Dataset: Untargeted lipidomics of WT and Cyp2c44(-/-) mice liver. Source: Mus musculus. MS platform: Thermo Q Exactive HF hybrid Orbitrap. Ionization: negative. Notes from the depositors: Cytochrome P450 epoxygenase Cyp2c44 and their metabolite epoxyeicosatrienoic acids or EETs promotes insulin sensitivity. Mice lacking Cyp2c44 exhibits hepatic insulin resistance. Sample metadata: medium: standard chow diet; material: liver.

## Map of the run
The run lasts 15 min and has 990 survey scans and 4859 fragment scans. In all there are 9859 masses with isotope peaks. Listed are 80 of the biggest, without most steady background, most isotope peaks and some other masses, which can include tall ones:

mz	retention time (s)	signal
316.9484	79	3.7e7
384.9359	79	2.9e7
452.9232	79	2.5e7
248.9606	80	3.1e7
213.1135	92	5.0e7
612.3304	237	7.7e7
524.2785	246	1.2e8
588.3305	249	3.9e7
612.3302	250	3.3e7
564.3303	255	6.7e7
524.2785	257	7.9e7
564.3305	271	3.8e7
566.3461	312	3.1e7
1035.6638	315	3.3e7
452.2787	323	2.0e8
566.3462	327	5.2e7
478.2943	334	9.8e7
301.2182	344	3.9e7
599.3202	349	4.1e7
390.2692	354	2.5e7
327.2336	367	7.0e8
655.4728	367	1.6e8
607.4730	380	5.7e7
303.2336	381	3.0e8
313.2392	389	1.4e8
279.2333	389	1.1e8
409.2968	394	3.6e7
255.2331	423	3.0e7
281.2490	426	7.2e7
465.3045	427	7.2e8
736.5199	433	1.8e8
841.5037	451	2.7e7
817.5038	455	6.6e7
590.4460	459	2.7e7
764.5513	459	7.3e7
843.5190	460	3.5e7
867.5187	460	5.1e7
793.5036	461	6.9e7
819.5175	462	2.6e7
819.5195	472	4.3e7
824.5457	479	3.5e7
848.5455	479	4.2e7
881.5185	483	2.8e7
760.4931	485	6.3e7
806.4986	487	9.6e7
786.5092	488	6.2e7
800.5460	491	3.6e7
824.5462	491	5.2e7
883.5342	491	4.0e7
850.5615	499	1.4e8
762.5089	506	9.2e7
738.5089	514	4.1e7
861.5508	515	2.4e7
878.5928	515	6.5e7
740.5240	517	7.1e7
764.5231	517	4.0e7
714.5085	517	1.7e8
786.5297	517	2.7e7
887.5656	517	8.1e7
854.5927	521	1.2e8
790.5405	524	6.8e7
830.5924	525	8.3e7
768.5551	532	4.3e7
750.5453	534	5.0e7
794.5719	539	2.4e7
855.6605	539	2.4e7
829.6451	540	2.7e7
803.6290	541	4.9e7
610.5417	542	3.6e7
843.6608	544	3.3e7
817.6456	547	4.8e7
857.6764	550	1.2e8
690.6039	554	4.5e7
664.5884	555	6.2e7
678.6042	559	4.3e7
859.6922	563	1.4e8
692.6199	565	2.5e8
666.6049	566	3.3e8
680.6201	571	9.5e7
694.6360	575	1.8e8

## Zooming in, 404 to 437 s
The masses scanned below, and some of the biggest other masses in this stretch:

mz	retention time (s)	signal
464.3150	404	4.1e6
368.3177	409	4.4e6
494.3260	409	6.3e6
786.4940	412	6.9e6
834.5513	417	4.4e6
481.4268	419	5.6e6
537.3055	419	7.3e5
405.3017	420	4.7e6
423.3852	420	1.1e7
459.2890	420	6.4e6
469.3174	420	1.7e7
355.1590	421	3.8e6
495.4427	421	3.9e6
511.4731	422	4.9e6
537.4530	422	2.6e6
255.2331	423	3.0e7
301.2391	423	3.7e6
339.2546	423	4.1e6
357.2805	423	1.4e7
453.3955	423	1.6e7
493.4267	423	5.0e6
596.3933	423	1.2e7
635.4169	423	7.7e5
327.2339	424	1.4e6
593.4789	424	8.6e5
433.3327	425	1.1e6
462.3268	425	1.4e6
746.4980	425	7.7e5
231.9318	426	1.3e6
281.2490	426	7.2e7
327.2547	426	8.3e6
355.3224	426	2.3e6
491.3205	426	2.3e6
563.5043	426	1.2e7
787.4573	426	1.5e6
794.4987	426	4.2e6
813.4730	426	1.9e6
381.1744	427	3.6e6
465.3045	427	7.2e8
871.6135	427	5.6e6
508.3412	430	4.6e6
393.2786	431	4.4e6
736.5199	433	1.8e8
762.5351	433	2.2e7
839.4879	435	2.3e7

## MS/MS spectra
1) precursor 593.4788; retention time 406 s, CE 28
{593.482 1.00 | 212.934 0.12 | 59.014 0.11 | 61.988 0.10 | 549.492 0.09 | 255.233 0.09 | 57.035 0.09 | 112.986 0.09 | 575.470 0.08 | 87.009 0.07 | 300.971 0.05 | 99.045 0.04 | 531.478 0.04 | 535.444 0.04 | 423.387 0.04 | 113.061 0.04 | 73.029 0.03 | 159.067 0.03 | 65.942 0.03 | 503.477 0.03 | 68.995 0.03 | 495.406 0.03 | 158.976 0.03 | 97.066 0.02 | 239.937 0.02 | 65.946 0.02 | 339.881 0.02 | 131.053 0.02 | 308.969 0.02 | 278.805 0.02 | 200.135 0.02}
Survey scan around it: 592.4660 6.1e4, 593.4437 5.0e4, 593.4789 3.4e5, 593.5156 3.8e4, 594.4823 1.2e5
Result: Ion formula probably C36H65O6-.

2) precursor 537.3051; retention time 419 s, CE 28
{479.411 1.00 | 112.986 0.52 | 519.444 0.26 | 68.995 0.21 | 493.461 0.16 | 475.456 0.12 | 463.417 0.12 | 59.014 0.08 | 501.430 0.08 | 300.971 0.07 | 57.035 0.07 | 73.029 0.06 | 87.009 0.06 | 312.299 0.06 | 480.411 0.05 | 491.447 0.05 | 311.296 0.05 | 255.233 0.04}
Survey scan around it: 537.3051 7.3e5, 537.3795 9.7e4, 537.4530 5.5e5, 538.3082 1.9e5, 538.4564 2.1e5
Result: Ion formula C27H46NaO9-; adduct and structure open. This ion alone may not settle the call. The spectrum may be mixed.

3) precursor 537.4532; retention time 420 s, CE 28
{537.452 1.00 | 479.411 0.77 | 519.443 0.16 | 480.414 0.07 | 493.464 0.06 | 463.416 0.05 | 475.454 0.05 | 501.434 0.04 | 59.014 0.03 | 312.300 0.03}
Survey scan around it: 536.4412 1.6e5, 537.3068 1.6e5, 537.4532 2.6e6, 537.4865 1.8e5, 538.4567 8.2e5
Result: Ion formula C33H61O5-; adduct and structure open.
Peak formulas, by exact mass: 537.452 = precursor; 519.443 = C33H59O4- (H2O lost); 501.434 = C33H57O3- (2 H2O lost); 493.464 = C32H61O3- (CO2 lost); 479.411 = C30H55O4- (C3H6O lost); 475.454 = C32H59O2- (CH2O3 lost); 463.416 = C30H55O3- (C3H6O2 lost); 59.014 = C2H3O2-

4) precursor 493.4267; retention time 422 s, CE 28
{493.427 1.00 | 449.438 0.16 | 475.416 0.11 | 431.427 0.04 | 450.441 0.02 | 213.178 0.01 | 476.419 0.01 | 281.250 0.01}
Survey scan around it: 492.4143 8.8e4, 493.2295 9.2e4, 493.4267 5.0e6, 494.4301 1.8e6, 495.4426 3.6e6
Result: Ion formula C31H57O4-; adduct and structure open.
Peak formulas, by exact mass: 493.427 = precursor; 475.416 = C31H55O3- (H2O lost); 449.438 = C30H57O2- (CO2 lost); 431.427 = C30H55O- (CH2O3 lost); 281.250 = C18H33O2-

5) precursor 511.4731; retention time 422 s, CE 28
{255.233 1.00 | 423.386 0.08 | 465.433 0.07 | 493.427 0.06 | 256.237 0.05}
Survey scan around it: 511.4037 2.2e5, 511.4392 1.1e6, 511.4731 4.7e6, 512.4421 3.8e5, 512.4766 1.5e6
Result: Ion formula C32H63O4-; adduct and structure open.
Peak formulas, by exact mass: 465.433 = C30H57O3- (C2H6O lost); 423.386 = C27H51O3- (C5H12O lost); 255.233 = C16H31O2-

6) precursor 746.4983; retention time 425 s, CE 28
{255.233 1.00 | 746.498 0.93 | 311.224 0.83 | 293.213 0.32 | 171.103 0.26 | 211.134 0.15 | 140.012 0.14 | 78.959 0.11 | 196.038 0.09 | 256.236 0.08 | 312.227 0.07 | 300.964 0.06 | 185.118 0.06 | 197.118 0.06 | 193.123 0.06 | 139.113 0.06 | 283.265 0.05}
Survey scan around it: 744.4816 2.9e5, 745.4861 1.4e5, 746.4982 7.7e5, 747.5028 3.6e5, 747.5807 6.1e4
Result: C39H73NO10P-; most likely C39H74NO10P as [M-H]-. No structure assigned.
Peak formulas, by exact mass: 746.498 = precursor; 311.224 = C18H31O4-; 293.213 = C18H29O3-; 283.265 = C18H35O2-; 255.233 = C16H31O2-; 211.134 = C12H19O3-; 197.118 = C11H17O3-; 196.038 = C5H11NO5P-; 193.123 = C12H17O2-; 185.118 = C10H17O3-; 171.103 = C9H15O3-; 140.012 = C2H7NO4P-; 139.113 = C9H15O-; 78.959 = O3P-

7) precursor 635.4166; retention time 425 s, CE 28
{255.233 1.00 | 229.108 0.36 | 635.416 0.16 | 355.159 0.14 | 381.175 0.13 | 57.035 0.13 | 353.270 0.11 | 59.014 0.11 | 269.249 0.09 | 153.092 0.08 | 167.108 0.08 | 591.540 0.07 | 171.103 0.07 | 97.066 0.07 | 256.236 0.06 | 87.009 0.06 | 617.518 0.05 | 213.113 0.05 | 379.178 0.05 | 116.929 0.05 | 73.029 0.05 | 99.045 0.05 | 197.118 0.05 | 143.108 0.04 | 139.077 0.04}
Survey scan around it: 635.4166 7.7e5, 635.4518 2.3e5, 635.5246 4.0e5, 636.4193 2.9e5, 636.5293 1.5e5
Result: Fragments with one fitting formula: 171.103 C9H15O3-, 97.066 C6H9O-, 87.009 C3H3O3-, 59.014 C2H3O2-, 57.035 C3H5O-. The spectrum may be mixed.

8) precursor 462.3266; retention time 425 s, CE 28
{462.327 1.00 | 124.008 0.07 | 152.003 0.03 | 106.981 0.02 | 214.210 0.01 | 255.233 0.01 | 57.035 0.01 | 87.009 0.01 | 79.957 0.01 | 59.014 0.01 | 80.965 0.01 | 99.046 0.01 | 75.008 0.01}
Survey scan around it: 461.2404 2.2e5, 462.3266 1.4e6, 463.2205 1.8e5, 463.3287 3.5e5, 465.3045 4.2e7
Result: C24H48NO5S-; most likely C24H49NO5S as [M-H]-. No structure assigned.
Peak formulas, by exact mass: 462.327 = precursor; 255.233 = C16H31O2-; 152.003 = C3H6NO4S-; 124.008 = C2H6NO3S-; 106.981 = C2H3O3S-; 99.046 = C5H7O2-; 87.009 = C3H3O3-; 80.965 = HO3S-; 75.008 = C2H3O3-; 59.014 = C2H3O2-; 57.035 = C3H5O-
Chance of each structure for C24H49NO5S [M-H]-: CCCCCCCCCCCCCCCCCCCCC(O)C(=O)NCCS(=O)(=O)O (in silico), p=0.17; none of these, p=0.83

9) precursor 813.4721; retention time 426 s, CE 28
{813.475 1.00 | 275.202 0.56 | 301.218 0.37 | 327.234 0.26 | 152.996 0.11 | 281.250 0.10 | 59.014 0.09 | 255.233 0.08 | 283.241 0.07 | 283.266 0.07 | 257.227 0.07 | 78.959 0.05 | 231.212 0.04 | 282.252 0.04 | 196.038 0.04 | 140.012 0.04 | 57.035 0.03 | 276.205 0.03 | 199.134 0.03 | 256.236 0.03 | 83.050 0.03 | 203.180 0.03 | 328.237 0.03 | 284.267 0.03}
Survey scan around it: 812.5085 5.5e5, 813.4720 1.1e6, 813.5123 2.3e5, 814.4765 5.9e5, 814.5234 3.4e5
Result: [M-H]- of PG 40:10, C46H71O10P (rule-based lipid annotation).
Peak formulas, by exact mass: 813.475 = precursor; 327.234 = C22H31O2-; 301.218 = C20H29O2-; 283.266 = C18H35O2-; 281.250 = C18H33O2-; 275.202 = C18H27O2-; 257.227 = C19H29-; 255.233 = C16H31O2-; 231.212 = C17H27-; 203.180 = C15H23-; 199.134 = C11H19O3-; 152.996 = C3H6O5P-; 83.050 = C5H7O-; 78.959 = O3P-; 59.014 = C2H3O2-; 57.035 = C3H5O-

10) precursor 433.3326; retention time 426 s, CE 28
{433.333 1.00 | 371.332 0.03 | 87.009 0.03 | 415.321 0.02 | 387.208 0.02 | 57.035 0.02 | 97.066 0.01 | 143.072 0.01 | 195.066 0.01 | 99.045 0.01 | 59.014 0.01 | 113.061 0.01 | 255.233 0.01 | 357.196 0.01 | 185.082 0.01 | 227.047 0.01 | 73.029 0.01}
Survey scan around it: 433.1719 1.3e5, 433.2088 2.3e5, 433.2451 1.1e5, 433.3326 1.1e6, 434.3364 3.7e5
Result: C27H45O4-; most likely C27H46O4 as [M-H]-. No structure assigned.
Peak formulas, by exact mass: 433.333 = precursor; 415.321 = C27H43O3- (H2O lost); 371.332 = C26H43O- (CH2O3 lost); 255.233 = C16H31O2- (C11H14O2 lost); 195.066 = C10H11O4-; 185.082 = C9H13O4-; 143.072 = C7H11O3-; 113.061 = C6H9O2-; 99.045 = C5H7O2-; 97.066 = C6H9O-; 87.009 = C3H3O3-; 73.029 = C3H5O2-; 59.014 = C2H3O2-; 57.035 = C3H5O-

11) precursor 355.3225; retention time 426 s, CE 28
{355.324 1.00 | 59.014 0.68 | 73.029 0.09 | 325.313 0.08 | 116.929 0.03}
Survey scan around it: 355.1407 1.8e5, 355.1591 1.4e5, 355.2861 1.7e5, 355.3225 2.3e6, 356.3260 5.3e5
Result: Ion formula C22H43O3-; adduct and structure open.
Peak formulas, by exact mass: 355.324 = precursor; 73.029 = C3H5O2-; 59.014 = C2H3O2-

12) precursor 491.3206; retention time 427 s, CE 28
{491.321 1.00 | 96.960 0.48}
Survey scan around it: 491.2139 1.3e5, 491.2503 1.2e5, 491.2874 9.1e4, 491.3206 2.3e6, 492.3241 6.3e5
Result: C29H47O4S-; most likely C29H48O4S as [M-H]-. No structure assigned.
Peak formulas, by exact mass: 491.321 = precursor; 96.960 = HO4S-
Chance of each structure for C29H48O4S [M-H]-: Hymenosulfate, CC(=CC(C)C1CCC2C3CC=C4CC(OS(=O)(=O)O)CCC4(C)C3CCC12C)C(C)C(C)C, p=0.10; none of these, p=0.90

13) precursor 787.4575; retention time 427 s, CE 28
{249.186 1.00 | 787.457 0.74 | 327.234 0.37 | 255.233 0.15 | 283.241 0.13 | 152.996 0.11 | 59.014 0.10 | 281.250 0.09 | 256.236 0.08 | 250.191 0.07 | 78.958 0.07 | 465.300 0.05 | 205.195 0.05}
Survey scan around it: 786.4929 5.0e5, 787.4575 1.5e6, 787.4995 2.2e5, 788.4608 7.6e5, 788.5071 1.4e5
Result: PG 16:3_22:6, C44H69O10P, [M-H]-; phosphatidylglycerol (or its isomer BMP) by its class-specific fragments.
Peak formulas, by exact mass: 787.457 = precursor; 327.234 = C22H31O2-; 281.250 = C18H33O2-; 255.233 = C16H31O2-; 249.186 = C16H25O2-; 152.996 = C3H6O5P-; 78.958 = O3P-; 59.014 = C2H3O2-

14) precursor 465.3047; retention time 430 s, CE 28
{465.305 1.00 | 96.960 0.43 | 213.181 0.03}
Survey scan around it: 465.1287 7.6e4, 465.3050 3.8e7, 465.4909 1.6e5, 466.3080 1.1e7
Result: [M-H]- of C27H46O4S; a weak lead is cholesterol sulfate, CC(C)CCCC(C)C1CCC2C3CC=C4CC(OS(=O)(=O)O)CCC4(C)C3CCC12C or something close to it.
Peak formulas, by exact mass: 465.305 = precursor; 96.960 = HO4S-
Chance of each structure for C27H46O4S [M-H]-: cholesterol sulfate, CC(C)CCCC(C)C1CCC2C3CC=C4CC(OS(=O)(=O)O)CCC4(C)C3CCC12C, p=0.41; CC(CCC(C)(C)C)C1CCC2C3CC=C4CC(OS(=O)(=O)O)CCC4(C)C3CCC12C, p=0.10; CC(C)CCCC(C)C1CC2C3CC=C4CC(OS(=O)(=O)O)CCC4(C)C3CCC2(C)C1, p=0.08; CC(C)CCCC(C)C1CCC2C3CC=C4CCCC(OS(=O)(=O)O)C4(C)C3CCC12C, p=0.06; CCCCCCCCC1CCC2C3CC=C4CC(OS(=O)(=O)O)CCC4(C)C3CCC12C, p=0.04; none of these, p=0.31

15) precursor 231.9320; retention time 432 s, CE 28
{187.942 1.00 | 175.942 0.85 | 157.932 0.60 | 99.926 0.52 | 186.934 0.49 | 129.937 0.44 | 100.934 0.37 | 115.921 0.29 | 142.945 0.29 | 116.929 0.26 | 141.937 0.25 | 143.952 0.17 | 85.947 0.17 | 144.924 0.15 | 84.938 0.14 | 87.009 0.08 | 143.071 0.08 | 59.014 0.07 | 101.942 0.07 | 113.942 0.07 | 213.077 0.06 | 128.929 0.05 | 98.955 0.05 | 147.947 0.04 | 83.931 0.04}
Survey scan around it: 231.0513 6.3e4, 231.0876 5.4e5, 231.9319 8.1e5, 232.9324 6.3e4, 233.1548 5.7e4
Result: Reads as inorganic or metal-containing ion.

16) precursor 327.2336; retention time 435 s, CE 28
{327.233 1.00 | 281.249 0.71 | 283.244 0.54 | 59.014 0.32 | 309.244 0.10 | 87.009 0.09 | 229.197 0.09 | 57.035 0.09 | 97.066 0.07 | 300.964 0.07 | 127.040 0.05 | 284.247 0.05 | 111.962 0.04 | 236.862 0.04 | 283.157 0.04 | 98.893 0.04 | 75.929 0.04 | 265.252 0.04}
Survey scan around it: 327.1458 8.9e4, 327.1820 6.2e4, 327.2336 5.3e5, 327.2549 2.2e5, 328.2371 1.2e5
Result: Ion formula C22H31O2-; adduct and structure open. May be an in-source fragment.
Peak formulas, by exact mass: 327.233 = precursor; 283.244 = C21H31- (CO2 lost); 229.197 = C17H25- (C5H6O2 lost); 97.066 = C6H9O-; 59.014 = C2H3O2-; 57.035 = C3H5O-

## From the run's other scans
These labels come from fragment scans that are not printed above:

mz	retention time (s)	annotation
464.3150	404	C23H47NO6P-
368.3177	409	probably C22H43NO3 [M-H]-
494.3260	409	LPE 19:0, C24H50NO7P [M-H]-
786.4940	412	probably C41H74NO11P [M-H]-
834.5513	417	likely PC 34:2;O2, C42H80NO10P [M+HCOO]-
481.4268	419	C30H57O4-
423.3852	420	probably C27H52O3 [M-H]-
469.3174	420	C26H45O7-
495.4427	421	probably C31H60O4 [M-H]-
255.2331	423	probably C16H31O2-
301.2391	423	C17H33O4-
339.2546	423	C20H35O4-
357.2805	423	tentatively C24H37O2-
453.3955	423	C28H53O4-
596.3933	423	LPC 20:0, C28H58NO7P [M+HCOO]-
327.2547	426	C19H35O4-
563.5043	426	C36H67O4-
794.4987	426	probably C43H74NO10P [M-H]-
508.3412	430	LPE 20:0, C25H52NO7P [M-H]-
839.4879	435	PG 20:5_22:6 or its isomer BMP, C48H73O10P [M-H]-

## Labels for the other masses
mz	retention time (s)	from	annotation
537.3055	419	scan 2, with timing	probably [M+HCOO+HCOONa]- of the molecule that gives 469.3174 (C25H44O5)
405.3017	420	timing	probably [M-H-H2O]- of the molecule that gives 469.3174 (C25H44O5)
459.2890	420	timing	probably [M+Cl]- of the molecule that gives 469.3174 (C25H44O5)
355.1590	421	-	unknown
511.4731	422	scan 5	C32H63O4-
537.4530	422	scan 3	C33H61O5-
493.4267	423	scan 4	C31H57O4-
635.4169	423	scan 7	unknown
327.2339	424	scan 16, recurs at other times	C22H31O2- (perhaps background, or a peak's tail)
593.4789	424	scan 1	tentatively C36H65O6-
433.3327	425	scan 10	probably C27H46O4 [M-H]-
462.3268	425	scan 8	probably C24H49NO5S [M-H]-
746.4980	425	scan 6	probably C39H74NO10P [M-H]-
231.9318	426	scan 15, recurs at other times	probably an inorganic or metal-containing ion (perhaps background, or a peak's tail)
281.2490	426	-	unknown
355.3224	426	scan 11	C22H43O3-
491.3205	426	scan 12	probably C29H48O4S [M-H]-
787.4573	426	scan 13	PG 16:3_22:6 or its isomer BMP, C44H69O10P [M-H]-
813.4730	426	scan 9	PG 40:10 or its isomer BMP, C46H71O10P [M-H]-
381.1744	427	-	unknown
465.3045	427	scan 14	tentatively cholesterol sulfate or an isomer, C27H46O4S [M-H]-
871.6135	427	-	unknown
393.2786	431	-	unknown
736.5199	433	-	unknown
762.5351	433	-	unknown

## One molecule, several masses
- At 420 s, 4 masses probably come from one molecule, C25H44O5: 469.3174 [M+HCOO]-, 459.2890 [M+Cl]-, 537.3055 [M+HCOO+HCOONa]- and 405.3017 [M-H-H2O]-.